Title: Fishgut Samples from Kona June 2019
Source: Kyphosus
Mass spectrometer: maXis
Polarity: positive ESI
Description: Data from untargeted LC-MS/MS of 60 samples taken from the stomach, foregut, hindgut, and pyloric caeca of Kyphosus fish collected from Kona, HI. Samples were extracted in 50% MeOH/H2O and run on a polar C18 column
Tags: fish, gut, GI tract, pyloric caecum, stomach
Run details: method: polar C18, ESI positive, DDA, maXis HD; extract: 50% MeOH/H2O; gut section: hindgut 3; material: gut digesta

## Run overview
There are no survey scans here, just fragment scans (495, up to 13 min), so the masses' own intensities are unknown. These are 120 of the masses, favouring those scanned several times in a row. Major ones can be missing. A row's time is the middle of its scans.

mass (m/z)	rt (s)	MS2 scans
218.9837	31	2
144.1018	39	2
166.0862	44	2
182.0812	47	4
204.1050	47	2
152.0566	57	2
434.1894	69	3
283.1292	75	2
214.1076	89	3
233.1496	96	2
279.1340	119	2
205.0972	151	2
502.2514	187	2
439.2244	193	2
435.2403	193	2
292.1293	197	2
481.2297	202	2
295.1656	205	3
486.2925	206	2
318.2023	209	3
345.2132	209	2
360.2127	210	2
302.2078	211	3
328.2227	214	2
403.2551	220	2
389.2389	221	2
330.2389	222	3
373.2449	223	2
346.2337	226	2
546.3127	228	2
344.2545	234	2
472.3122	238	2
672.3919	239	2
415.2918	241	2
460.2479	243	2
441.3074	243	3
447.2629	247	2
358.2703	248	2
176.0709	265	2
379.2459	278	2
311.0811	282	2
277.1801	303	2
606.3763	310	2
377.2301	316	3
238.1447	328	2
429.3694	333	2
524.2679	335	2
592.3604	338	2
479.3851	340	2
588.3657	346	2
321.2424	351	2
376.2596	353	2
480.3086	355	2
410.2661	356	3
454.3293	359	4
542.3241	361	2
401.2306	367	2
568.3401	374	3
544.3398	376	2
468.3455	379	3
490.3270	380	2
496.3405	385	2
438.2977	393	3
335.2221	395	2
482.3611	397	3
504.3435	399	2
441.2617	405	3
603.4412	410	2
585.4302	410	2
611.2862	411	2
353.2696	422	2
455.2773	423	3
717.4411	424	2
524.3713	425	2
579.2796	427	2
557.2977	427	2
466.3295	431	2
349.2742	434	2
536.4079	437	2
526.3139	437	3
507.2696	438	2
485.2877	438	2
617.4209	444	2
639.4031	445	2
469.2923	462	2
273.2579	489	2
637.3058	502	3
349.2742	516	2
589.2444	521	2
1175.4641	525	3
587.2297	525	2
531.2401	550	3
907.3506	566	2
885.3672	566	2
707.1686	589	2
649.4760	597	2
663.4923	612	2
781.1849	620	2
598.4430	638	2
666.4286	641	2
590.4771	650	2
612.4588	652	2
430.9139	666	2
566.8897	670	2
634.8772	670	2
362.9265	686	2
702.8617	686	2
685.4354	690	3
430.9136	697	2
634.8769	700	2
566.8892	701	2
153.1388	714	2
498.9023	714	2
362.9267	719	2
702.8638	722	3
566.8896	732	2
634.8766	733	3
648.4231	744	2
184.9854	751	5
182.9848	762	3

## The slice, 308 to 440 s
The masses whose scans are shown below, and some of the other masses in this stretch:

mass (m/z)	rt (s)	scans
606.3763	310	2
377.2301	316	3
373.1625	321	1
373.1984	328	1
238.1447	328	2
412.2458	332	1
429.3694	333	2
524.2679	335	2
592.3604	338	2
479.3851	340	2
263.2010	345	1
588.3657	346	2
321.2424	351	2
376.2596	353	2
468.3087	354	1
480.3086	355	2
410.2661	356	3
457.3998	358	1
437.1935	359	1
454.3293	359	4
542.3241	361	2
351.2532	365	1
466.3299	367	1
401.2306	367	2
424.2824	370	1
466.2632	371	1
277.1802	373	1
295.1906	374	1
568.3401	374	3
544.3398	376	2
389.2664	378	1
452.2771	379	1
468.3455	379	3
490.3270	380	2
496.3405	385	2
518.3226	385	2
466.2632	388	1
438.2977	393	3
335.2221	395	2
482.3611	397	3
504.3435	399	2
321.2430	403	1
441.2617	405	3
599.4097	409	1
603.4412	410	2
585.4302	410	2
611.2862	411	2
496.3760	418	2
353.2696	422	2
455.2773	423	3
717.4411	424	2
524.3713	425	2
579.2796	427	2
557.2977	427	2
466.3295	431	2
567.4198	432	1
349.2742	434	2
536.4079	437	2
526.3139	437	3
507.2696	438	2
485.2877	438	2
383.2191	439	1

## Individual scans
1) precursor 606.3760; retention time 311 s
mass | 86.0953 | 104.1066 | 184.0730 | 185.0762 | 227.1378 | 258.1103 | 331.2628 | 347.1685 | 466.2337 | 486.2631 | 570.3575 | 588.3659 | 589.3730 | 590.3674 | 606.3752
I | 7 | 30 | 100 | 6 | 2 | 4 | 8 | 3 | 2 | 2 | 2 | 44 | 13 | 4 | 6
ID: Level 3: related to LPC 18:3, with +C4H8O2 (+88.0524 Da). Formula C30H56NO9P, [M+H]+. The formula is firmer than the structure.
Fragment ions:
  606.3752: precursor
  588.3659: C30H55NO8P+
  184.0730: C5H15NO4P+
  104.1066: C5H14NO+

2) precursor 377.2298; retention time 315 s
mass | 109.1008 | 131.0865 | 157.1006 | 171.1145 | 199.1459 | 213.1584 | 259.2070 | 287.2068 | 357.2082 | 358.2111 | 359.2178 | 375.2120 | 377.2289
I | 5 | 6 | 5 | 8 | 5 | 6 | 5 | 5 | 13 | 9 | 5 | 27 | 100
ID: Ion C20H34NaO5+, likely [M+Na]+ of C20H34O5; structure open.

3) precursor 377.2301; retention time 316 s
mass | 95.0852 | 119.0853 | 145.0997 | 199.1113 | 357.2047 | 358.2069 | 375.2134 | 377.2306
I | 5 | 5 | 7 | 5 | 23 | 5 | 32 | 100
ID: Composition C20H34NaO5+; not identified further.

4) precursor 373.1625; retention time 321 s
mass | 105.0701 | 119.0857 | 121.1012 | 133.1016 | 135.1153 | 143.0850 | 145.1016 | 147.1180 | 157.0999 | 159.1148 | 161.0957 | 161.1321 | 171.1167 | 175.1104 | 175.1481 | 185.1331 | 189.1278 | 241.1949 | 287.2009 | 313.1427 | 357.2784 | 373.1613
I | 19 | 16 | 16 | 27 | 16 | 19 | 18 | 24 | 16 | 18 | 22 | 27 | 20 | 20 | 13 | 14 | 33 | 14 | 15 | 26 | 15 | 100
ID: Ion C19H26NaO6+, likely [M+Na]+ of C19H26O6; structure open.
Fragment ions:
  373.1613: precursor
  313.1427: C19H21O4+
  189.1278: C13H17O+
  185.1331: C14H17+
  175.1481: C13H19+
  171.1167: C13H15+
  161.1321: C12H17+
  161.0957: C11H13O+
  145.1016: C11H13+
  143.0850: C11H11+
  133.1016: C10H13+
  121.1012: C9H13+
  119.0857: C9H11+
  105.0701: C8H9+
Candidates for C19H26O6 [M+Na]+, with the chance of each:
  C=C1C2OC3C=C(C)CCC3(COC(C)=O)C1(C)C(OC(C)=O)C2O (6%)
  calonectrin, CC(=O)OCC12CCC(C)=CC1OC1C(OC(C)=O)CC2(C)C12CO2 (4%)
  other (90%)

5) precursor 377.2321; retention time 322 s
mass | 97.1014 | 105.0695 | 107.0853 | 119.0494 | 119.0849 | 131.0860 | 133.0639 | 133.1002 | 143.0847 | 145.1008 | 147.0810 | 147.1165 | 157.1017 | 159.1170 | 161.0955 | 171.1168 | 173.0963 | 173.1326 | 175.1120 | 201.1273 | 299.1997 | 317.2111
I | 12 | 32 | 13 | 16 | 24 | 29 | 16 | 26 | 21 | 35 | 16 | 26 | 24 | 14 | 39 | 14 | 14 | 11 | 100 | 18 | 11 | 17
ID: Ion C22H33O5+, likely [M+H]+ of C22H32O5; structure open.
Fragment ions:
  317.2111: C20H29O3+
  299.1997: C20H27O2+
  201.1273: C14H17O+
  175.1120: C12H15O+
  173.1326: C13H17+
  173.0963: C12H13O+
  171.1168: C13H15+
  161.0955: C11H13O+
  159.1170: C12H15+
  157.1017: C12H13+
  147.1165: C11H15+
  147.0810: C10H11O+
  145.1008: C11H13+
  143.0847: C11H11+
  133.1002: C10H13+
  133.0639: C9H9O+
  131.0860: C10H11+
  119.0849: C9H11+
  119.0494: C8H7O+
  107.0853: C8H11+
  105.0695: C8H9+
  97.1014: C7H13+

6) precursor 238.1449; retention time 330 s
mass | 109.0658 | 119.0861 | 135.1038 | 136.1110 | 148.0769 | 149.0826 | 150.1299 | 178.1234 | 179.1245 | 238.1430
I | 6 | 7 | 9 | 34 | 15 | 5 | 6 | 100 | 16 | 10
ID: Ion C13H20NO3+, likely [M+H]+ of C13H19NO3; structure open. A better scan would help confirm this.
Fragment ions:
  238.1430: precursor
  178.1234: C11H16NO+
  136.1110: C9H14N+
  119.0861: C9H11+

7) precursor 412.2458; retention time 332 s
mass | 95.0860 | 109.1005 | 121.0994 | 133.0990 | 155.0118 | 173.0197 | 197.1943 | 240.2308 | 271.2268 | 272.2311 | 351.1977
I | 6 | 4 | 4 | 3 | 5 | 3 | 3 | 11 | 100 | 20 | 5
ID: Fragments are those of a lysophosphatidylethanolamine. Mass fits LPE 13:0, C18H38NO7P, as [M+H]+.
Fragment ions:
  271.2268: C16H31O3+
  95.0860: C7H11+

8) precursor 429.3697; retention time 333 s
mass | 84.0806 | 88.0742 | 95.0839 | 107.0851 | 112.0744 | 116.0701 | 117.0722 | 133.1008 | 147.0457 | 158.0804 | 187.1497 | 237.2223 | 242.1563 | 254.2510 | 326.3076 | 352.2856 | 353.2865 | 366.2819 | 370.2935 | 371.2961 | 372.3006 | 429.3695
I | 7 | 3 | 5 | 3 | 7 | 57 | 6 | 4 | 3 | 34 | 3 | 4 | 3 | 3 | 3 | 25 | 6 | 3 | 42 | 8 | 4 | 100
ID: Best ion formula, uncertain: C24H49N2O4+. Class: Carboxylic acids and derivatives.
Fragment ions:
  429.3695: precursor
  158.0804: C7H12NO3+
  133.1008: C10H13+
  116.0701: C5H10NO2+
  107.0851: C8H11+
  84.0806: C5H10N+

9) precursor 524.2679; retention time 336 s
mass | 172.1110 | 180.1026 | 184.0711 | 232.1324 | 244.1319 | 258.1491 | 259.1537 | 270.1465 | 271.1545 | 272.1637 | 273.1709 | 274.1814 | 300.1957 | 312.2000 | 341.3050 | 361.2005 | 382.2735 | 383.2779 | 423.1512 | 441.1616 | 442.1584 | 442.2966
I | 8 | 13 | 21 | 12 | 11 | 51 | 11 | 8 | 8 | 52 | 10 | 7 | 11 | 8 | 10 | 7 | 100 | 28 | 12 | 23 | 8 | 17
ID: No formula scored well. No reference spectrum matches.

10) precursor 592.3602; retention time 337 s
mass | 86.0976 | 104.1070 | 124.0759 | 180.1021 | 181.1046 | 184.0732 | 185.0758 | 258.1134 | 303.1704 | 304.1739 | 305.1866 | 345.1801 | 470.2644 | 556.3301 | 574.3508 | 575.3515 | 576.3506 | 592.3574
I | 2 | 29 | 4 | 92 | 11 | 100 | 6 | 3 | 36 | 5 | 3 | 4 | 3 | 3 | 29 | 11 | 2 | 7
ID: Best ion formula, uncertain: C29H55NO9P+.
Fragment ions:
  592.3574: precursor
  574.3508: C29H53NO8P+
  184.0732: C5H15NO4P+
  180.1021: C10H14NO2+
  124.0759: C7H10NO+
  104.1070: C5H14NO+

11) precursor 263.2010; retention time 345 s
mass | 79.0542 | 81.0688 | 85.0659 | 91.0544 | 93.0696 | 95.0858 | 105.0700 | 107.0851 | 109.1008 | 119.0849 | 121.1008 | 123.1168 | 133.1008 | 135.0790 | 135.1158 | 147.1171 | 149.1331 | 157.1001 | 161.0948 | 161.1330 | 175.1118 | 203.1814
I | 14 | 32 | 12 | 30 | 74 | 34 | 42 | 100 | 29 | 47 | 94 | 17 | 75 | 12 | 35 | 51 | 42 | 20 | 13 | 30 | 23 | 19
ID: Composition C17H27O2+; not identified further.
Fragment ions:
  175.1118: C12H15O+
  161.1330: C12H17+
  149.1331: C11H17+
  147.1171: C11H15+
  135.1158: C10H15+
  133.1008: C10H13+
  123.1168: C9H15+
  121.1008: C9H13+
  119.0849: C9H11+
  109.1008: C8H13+
  107.0851: C8H11+
  105.0700: C8H9+
  95.0858: C7H11+
  93.0696: C7H9+
  91.0544: C7H7+
  81.0688: C6H9+
  79.0542: C6H7+

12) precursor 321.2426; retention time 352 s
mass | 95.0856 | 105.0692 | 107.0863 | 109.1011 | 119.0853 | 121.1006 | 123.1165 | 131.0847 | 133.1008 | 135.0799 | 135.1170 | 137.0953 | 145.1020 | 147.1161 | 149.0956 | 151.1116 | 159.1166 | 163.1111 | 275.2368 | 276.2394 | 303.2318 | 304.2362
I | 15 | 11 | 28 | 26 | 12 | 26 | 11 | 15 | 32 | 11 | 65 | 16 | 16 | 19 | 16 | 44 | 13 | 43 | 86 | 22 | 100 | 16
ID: [M+H]+ of C20H32O3; a weak lead is 12,15-Epoxy-13,14-dimethyloctadeca-12,14,16-trienoic acid, CC=Cc1oc(CCCCCCCCCCC(=O)O)c(C)c1C or something close to it.
Fragment ions:
  303.2318: C20H31O2+
  275.2368: C19H31O+
  163.1111: C11H15O+
  159.1166: C12H15+
  151.1116: C10H15O+
  149.0956: C10H13O+
  147.1161: C11H15+
  145.1020: C11H13+
  137.0953: C9H13O+
  135.1170: C10H15+
  135.0799: C9H11O+
  133.1008: C10H13+
  131.0847: C10H11+
  123.1165: C9H15+
  121.1006: C9H13+
  119.0853: C9H11+
  109.1011: C8H13+
  107.0863: C8H11+
  105.0692: C8H9+
  95.0856: C7H11+

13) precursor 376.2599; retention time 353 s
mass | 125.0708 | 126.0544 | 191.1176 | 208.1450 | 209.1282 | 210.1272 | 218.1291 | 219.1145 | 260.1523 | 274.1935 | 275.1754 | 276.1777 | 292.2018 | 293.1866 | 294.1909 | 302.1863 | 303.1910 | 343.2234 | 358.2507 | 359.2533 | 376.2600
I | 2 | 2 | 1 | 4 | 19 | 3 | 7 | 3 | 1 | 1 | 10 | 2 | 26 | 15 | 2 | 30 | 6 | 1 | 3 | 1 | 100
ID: Likely CC(C)(C)C(=O)Nc1cc(NC(=O)C(C)(C)C)cc(NC(=O)C(C)(C)C)c1 (C21H33N3O3, [M+H]+). Class: Benzene and substituted derivatives.
Fragment ions:
  376.2600: precursor
  302.1863: C17H24N3O2+
  293.1866: C16H25N2O3+
  292.2018: C16H26N3O2+ (*Nc1cc(NC(=O)C(C)(C)C)cc(NC(=O)C(C)(C)C)c1)
  275.1754: C16H23N2O2+ (*c1cc(NC(=O)C(C)(C)C)cc(NC(=O)C(C)(C)C)c1)
  218.1291: C12H16N3O+
  209.1282: C11H17N2O2+
  208.1450: C11H18N3O+
  126.0544: C6H8NO2+
  125.0708: C6H9N2O+
Candidates for C21H33N3O3 [M+H]+, with the chance of each:
  CC(C)(C)C(=O)Nc1cc(NC(=O)C(C)(C)C)cc(NC(=O)C(C)(C)C)c1 (71%)
  other (29%)

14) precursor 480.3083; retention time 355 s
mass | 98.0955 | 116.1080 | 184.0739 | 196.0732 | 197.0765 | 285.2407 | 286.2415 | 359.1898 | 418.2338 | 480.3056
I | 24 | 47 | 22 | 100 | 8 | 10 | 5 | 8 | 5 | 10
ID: Probably LPC 15:1, C23H46NO7P, as [M+H]+.
Fragment ions:
  480.3056: precursor
  418.2338: C20H37NO6P+
  196.0732: C6H15NO4P+
  184.0739: C5H15NO4P+
  98.0955: C6H12N+

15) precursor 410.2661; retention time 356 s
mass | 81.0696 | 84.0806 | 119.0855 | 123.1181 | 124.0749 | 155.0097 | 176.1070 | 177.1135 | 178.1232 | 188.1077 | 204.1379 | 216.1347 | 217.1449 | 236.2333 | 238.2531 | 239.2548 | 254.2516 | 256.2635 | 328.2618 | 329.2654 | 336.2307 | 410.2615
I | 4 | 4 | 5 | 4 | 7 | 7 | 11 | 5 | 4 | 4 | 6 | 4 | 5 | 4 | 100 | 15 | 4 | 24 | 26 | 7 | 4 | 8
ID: Tentatively the lipid LPE O-14:1 (C19H40NO6P, [M+H]+).
Fragment ions:
  410.2615: precursor
  256.2635: C16H34NO+
  238.2531: C16H32N+
  204.1379: C13H18NO+
  176.1070: C11H14NO+
  155.0097: C3H8O5P+
  124.0749: C7H10NO+
  119.0855: C9H11+
  84.0806: C5H10N+
  81.0696: C6H9+

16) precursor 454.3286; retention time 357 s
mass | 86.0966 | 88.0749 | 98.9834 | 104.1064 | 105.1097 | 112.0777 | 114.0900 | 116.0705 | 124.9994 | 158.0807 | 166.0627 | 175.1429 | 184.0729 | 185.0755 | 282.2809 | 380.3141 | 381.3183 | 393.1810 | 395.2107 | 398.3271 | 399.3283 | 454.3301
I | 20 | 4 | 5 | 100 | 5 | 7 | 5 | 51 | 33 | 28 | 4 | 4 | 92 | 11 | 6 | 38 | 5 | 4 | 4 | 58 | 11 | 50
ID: Probably LPC O-14:0, C22H48NO6P, as [M+H]+.
Fragment ions:
  454.3301: precursor
  184.0729: C5H15NO4P+
  166.0627: C5H13NO3P+
  158.0807: C7H12NO3+
  124.9994: C2H6O4P+
  116.0705: C5H10NO2+
  104.1064: C5H14NO+
  98.9834: H4O4P+
  86.0966: C5H12N+

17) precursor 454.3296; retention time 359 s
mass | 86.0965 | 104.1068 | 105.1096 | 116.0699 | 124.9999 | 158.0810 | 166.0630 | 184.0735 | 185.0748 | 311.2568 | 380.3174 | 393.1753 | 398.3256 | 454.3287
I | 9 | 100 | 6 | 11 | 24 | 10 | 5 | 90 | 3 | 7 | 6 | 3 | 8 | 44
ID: Probably LPC O-14:0, C22H48NO6P, as [M+H]+.
Fragment ions:
  454.3287: precursor
  311.2568: C19H35O3+
  184.0735: C5H15NO4P+
  166.0630: C5H13NO3P+
  158.0810: C7H12NO3+
  124.9999: C2H6O4P+
  116.0699: C5H10NO2+
  104.1068: C5H14NO+
  86.0965: C5H12N+

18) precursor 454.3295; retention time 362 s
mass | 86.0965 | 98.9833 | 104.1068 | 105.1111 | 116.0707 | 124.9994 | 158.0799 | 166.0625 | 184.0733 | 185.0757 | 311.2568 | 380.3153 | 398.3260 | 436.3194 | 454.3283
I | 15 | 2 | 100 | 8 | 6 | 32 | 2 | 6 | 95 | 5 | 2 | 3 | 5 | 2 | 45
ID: Probably LPC O-14:0, C22H48NO6P, as [M+H]+.
Fragment ions:
  454.3283: precursor
  184.0733: C5H15NO4P+
  166.0625: C5H13NO3P+
  124.9994: C2H6O4P+
  116.0707: C5H10NO2+
  104.1068: C5H14NO+
  86.0965: C5H12N+

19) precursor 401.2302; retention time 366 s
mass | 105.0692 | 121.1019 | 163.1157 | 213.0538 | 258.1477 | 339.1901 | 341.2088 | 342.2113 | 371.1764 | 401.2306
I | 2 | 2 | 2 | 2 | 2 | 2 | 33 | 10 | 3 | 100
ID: Ion C22H34NaO5+, likely [M+Na]+ of C22H34O5; structure open. Class: Prenol lipids.
Fragment ions:
  401.2306: precursor
  341.2088: C20H30NaO3+
  121.1019: C9H13+
  105.0692: C8H9+
Candidates for C22H34O5 [M+Na]+, with the chance of each:
  vitexilactone, CC(=O)OC1CC(C)C(O)(CCC2=CC(=O)OC2)C2(C)CCCC(C)(C)C12 (43%)
  CC(=O)OC1CC(C)C(O)(CCC2C=COC2=O)C2(C)CCCC(C)(C)C12 (8%)
  CC(=O)OC1CC(C)C(O)(CCC2=COC(=O)C2)C2(C)CCCC(C)(C)C12 (8%)
  CC(=O)OC1CC(C)C(O)(CCC2=CCOC2=O)C2(C)CCCC(C)(C)C12 (7%)
  other (34%)

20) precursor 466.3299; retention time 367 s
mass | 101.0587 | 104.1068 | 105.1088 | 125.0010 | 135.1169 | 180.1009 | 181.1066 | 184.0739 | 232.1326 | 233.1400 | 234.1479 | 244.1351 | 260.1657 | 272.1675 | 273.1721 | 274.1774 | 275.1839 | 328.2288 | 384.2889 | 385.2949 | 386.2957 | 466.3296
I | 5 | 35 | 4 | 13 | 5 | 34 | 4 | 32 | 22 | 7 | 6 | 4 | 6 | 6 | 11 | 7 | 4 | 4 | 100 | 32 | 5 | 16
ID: Best ion formula, uncertain: C23H49NO6P+.

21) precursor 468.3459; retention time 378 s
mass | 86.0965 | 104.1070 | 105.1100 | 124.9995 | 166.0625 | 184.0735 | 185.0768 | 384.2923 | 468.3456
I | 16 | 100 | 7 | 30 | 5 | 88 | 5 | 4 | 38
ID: Probably LPC O-15:0, C23H50NO6P, as [M+H]+.
Fragment ions:
  468.3456: precursor
  184.0735: C5H15NO4P+
  166.0625: C5H13NO3P+
  124.9995: C2H6O4P+
  104.1070: C5H14NO+
  86.0965: C5H12N+

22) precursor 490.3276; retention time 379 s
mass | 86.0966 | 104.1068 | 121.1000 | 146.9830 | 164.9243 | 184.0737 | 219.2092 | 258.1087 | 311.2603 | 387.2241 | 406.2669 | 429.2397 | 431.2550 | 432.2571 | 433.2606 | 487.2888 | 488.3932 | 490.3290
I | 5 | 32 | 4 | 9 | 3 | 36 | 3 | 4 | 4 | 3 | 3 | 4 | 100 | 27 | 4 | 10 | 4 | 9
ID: Comes out with scan 21, and the two masses fit one molecule, C23H50NO6P, as [M+H]+ there and [M+Na]+ here. That would make the ion C23H50NNaO6P+.

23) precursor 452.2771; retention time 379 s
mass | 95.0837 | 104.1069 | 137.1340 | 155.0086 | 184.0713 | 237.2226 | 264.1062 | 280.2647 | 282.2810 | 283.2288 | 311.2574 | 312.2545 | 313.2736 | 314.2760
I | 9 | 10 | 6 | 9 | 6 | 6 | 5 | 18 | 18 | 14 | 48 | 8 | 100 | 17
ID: Composition C21H43NO7P+; not identified further. Class: Glycerophospholipids. A better scan would help confirm this.
Fragment ions:
  313.2736: C19H37O3+
  311.2574: C19H35O3+
  283.2288: C20H29N+•
  104.1069: C5H14NO+

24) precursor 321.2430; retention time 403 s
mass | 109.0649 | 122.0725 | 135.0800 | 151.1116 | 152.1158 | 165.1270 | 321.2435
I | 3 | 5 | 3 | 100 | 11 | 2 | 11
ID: Composition C20H33O3+; not identified further.
Fragment ions:
  321.2435: precursor
  151.1116: C10H15O+

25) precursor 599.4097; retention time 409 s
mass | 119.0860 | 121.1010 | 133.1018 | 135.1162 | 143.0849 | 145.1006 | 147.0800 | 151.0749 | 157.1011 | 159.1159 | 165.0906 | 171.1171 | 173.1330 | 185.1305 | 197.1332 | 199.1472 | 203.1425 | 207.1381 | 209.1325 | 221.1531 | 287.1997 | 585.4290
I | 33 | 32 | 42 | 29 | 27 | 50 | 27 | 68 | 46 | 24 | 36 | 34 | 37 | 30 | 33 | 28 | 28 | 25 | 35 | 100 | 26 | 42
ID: Composition C40H55O4+; not identified further. Class: Prenol lipids.
Fragment ions:
  287.1997: C19H27O2+
  221.1531: C14H21O2+
  209.1325: C16H17+
  207.1381: C13H19O2+
  203.1425: C14H19O+
  199.1472: C15H19+
  197.1332: C15H17+
  173.1330: C13H17+
  171.1171: C13H15+
  165.0906: C10H13O2+
  159.1159: C12H15+
  157.1011: C12H13+
  151.0749: C9H11O2+
  147.0800: C10H11O+
  145.1006: C11H13+
  143.0849: C11H11+
  135.1162: C10H15+
  133.1018: C10H13+
  121.1010: C9H13+
  119.0860: C9H11+

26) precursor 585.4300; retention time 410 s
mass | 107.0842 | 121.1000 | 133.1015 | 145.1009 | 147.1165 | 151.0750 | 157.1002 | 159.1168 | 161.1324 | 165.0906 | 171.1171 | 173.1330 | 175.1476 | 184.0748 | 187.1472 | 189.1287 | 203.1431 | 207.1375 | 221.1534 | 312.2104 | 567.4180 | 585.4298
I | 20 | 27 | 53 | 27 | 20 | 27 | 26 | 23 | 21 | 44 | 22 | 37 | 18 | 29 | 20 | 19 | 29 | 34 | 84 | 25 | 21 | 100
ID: [M+H]+ of C40H56O3. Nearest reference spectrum Antheraxanthin, CC(C=CC=C(C)C=CC1=C(C)CC(O)CC1(C)C)=CC=CC=C(C)C=CC=C(C)C=CC12OC1(C)CC(O)CC2(C)C; the fit is partial, so an isomer is as likely.
Fragment ions:
  585.4298: precursor
  221.1534: C14H21O2+
  203.1431: C14H19O+
  187.1472: C14H19+
  175.1476: C13H19+
  173.1330: C13H17+
  171.1171: C13H15+
  165.0906: C10H13O2+
  161.1324: C12H17+
  159.1168: C12H15+
  157.1002: C12H13+
  147.1165: C11H15+
  145.1009: C11H13+
  133.1015: C10H13+

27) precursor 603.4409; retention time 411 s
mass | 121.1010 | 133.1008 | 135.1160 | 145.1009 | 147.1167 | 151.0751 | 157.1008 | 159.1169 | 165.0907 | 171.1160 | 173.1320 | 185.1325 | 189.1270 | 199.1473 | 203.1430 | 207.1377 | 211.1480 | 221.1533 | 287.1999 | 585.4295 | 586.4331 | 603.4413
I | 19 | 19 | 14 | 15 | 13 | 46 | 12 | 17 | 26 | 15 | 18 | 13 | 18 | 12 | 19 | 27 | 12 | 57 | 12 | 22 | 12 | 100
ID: Best ion formula, uncertain: C40H59O4+. Class: Prenol lipids.
Fragment ions:
  603.4413: precursor
  585.4295: C40H57O3+
  287.1999: C19H27O2+
  221.1533: C14H21O2+
  211.1480: C16H19+
  207.1377: C13H19O2+
  203.1430: C14H19O+
  199.1473: C15H19+
  189.1270: C13H17O+
  185.1325: C14H17+
  173.1320: C13H17+
  171.1160: C13H15+
  165.0907: C10H13O2+
  159.1169: C12H15+
  157.1008: C12H13+
  151.0751: C9H11O2+
  147.1167: C11H15+
  145.1009: C11H13+
  135.1160: C10H15+
  133.1008: C10H13+
  121.1010: C9H13+

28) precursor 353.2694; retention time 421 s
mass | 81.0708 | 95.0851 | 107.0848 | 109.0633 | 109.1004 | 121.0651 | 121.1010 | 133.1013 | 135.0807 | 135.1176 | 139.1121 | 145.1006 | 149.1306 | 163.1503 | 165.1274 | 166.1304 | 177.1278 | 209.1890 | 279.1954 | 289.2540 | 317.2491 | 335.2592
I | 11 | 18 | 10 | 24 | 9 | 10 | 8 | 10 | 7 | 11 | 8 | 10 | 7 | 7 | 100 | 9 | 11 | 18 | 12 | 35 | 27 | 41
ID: Ion C21H37O4+, likely [M+H]+ of C21H36O4; structure open.
Fragment ions:
  279.1954: C17H27O3+
  209.1890: C14H25O+
  177.1278: C12H17O+
  165.1274: C11H17O+
  145.1006: C11H13+
  139.1121: C9H15O+
  135.1176: C10H15+
  135.0807: C9H11O+
  133.1013: C10H13+
  121.1010: C9H13+
  121.0651: C8H9O+
  109.1004: C8H13+
  107.0848: C8H11+
  95.0851: C7H11+

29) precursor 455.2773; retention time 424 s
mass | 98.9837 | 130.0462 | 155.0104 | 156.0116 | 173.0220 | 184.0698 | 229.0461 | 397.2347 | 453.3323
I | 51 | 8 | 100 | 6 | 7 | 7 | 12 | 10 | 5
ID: Ion C21H44O8P+, likely [M+H]+ of C21H43O8P; structure open. Class: Glycerophospholipids.
Fragment ions:
  397.2347: C18H38O7P+
  229.0461: C6H14O7P+
  155.0104: C3H8O5P+
  98.9837: H4O4P+

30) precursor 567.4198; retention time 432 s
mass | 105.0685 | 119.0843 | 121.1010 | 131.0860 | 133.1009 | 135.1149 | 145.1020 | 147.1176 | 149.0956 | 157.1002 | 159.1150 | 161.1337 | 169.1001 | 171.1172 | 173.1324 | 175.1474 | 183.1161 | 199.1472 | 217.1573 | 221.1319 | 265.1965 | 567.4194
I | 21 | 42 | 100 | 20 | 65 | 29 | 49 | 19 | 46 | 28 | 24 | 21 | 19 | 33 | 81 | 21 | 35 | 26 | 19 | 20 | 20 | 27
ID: Ion C40H55O2+, likely [M+H]+ of C40H54O2; structure open. Class: Prenol lipids.
Fragment ions:
  567.4194: precursor
  221.1319: C17H17+
  199.1472: C15H19+
  183.1161: C14H15+
  175.1474: C13H19+
  173.1324: C13H17+
  171.1172: C13H15+
  169.1001: C13H13+
  157.1002: C12H13+
  149.0956: C10H13O+
  147.1176: C11H15+
  133.1009: C10H13+
  131.0860: C10H11+
  121.1010: C9H13+
Candidates for C40H54O2 [M+H]+, with the chance of each:
  CC(C#CC1=C(C)CC(O)CC1(C)C)=CC=CC(C)=CC=CC=C(C)CCC=C(C)C#CC1=C(C)CC(O)CC1(C)C (15%)
  other (85%)

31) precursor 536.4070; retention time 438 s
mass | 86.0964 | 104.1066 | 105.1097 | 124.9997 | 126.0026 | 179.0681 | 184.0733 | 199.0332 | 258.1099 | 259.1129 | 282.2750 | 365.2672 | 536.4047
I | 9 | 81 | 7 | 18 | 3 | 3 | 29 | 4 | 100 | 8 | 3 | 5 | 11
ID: Ion C28H59NO6P+, likely [M+H]+ of C28H58NO6P; structure open. Class: Glycerophospholipids.
Fragment ions:
  536.4047: precursor
  258.1099: C8H21NO6P+
  184.0733: C5H15NO4P+
  124.9997: C2H6O4P+
  104.1066: C5H14NO+
  86.0964: C5H12N+
Candidates for C28H58NO6P [M+H]+, with the chance of each:
  CC(=CCOCC(O)COP(=O)([O-])OCC[N+](C)(C)C)CCCC(C)CCCC(C)CCCC(C)C (in silico) (17%)
  other (83%)

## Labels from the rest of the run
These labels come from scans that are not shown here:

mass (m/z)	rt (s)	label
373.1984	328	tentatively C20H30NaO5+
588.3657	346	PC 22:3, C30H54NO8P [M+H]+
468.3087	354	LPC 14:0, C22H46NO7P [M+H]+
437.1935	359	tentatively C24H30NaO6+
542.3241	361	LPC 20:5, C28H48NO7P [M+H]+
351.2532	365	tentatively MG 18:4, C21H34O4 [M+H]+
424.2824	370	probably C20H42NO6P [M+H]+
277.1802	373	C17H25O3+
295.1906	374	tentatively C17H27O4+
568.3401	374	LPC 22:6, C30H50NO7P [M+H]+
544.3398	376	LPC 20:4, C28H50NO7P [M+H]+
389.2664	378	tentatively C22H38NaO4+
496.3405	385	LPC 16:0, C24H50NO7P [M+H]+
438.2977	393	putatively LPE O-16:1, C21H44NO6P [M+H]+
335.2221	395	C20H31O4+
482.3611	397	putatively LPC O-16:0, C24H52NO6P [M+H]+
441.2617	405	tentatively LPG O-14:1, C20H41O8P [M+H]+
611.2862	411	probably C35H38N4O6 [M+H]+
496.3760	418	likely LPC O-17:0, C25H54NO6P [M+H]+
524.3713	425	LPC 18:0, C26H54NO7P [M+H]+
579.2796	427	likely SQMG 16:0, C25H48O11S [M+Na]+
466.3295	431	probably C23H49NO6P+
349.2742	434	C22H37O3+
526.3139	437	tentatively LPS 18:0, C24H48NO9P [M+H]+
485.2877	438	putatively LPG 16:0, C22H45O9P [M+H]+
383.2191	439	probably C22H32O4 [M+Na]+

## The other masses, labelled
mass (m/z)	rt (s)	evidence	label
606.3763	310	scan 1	probably C30H56NO9P [M+H]+
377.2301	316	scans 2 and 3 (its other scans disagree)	probably C20H34O5 [M+Na]+
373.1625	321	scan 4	probably C19H26O6 [M+Na]+
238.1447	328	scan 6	probably C13H19NO3 [M+H]+
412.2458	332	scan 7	LPE 13:0, C18H38NO7P [M+H]+
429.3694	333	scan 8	tentatively C24H49N2O4+
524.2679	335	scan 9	unlabelled
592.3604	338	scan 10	tentatively C29H55NO9P+
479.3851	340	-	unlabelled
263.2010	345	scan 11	C17H27O2+
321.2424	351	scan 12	tentatively 12,15-Epoxy-13,14-dimethyloctadeca-12,14,16-trienoic acid or an isomer, C20H32O3 [M+H]+
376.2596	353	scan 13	likely CC(C)(C)C(=O)Nc1cc(NC(=O)C(C)(C)C)cc(NC(=O)C(C)(C)C)c1, C21H33N3O3 [M+H]+, usually a lab contaminant
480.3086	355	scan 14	likely LPC 15:1, C23H46NO7P [M+H]+
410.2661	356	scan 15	tentatively LPE O-14:1, C19H40NO6P [M+H]+
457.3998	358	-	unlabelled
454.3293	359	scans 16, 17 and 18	likely LPC O-14:0, C22H48NO6P [M+H]+
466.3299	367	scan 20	tentatively C23H49NO6P+
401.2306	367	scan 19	probably C22H34O5 [M+Na]+
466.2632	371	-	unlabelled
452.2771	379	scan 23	probably C21H43NO7P+
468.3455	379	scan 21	likely LPC O-15:0, C23H50NO6P [M+H]+
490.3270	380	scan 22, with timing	probably [M+Na]+ of the molecule that gives 468.3455 (likely LPC O-15:0)
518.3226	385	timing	probably [M+Na]+ of the molecule that gives 496.3405 (LPC 16:0)
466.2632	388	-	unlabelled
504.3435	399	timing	probably [M+Na]+ of the molecule that gives 482.3611 (putatively LPC O-16:0)
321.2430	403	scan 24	C20H33O3+
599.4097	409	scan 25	C40H55O4+
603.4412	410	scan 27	tentatively C40H59O4+
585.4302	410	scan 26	tentatively Antheraxanthin or an isomer, C40H56O3 [M+H]+
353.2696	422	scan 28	probably C21H36O4 [M+H]+
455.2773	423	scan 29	probably C21H43O8P [M+H]+
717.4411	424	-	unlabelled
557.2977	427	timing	probably [M+H]+ of the molecule that gives 579.2796 (likely SQMG 16:0)
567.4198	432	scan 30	probably C40H54O2 [M+H]+
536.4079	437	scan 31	probably C28H58NO6P [M+H]+
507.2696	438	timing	probably [M+Na]+ of the molecule that gives 485.2877 (putatively LPG 16:0)

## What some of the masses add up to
- At 379 s, 2 masses probably come from one molecule, likely LPC O-15:0 (C23H50NO6P): 468.3455 [M+H]+ and 490.3270 [M+Na]+.
- At 385 s, 2 masses probably come from one molecule, LPC 16:0 (C24H50NO7P): 496.3405 [M+H]+ and 518.3226 [M+Na]+.
- At 397 s, 2 masses probably come from one molecule, putatively LPC O-16:0 (C24H52NO6P): 482.3611 [M+H]+ and 504.3435 [M+Na]+.
- At 427 s, 2 masses probably come from one molecule, likely SQMG 16:0 (C25H48O11S): 579.2796 [M+Na]+ and 557.2977 [M+H]+.
- At 438 s, 2 masses probably come from one molecule, putatively LPG 16:0 (C22H45O9P): 485.2877 [M+H]+ and 507.2696 [M+Na]+.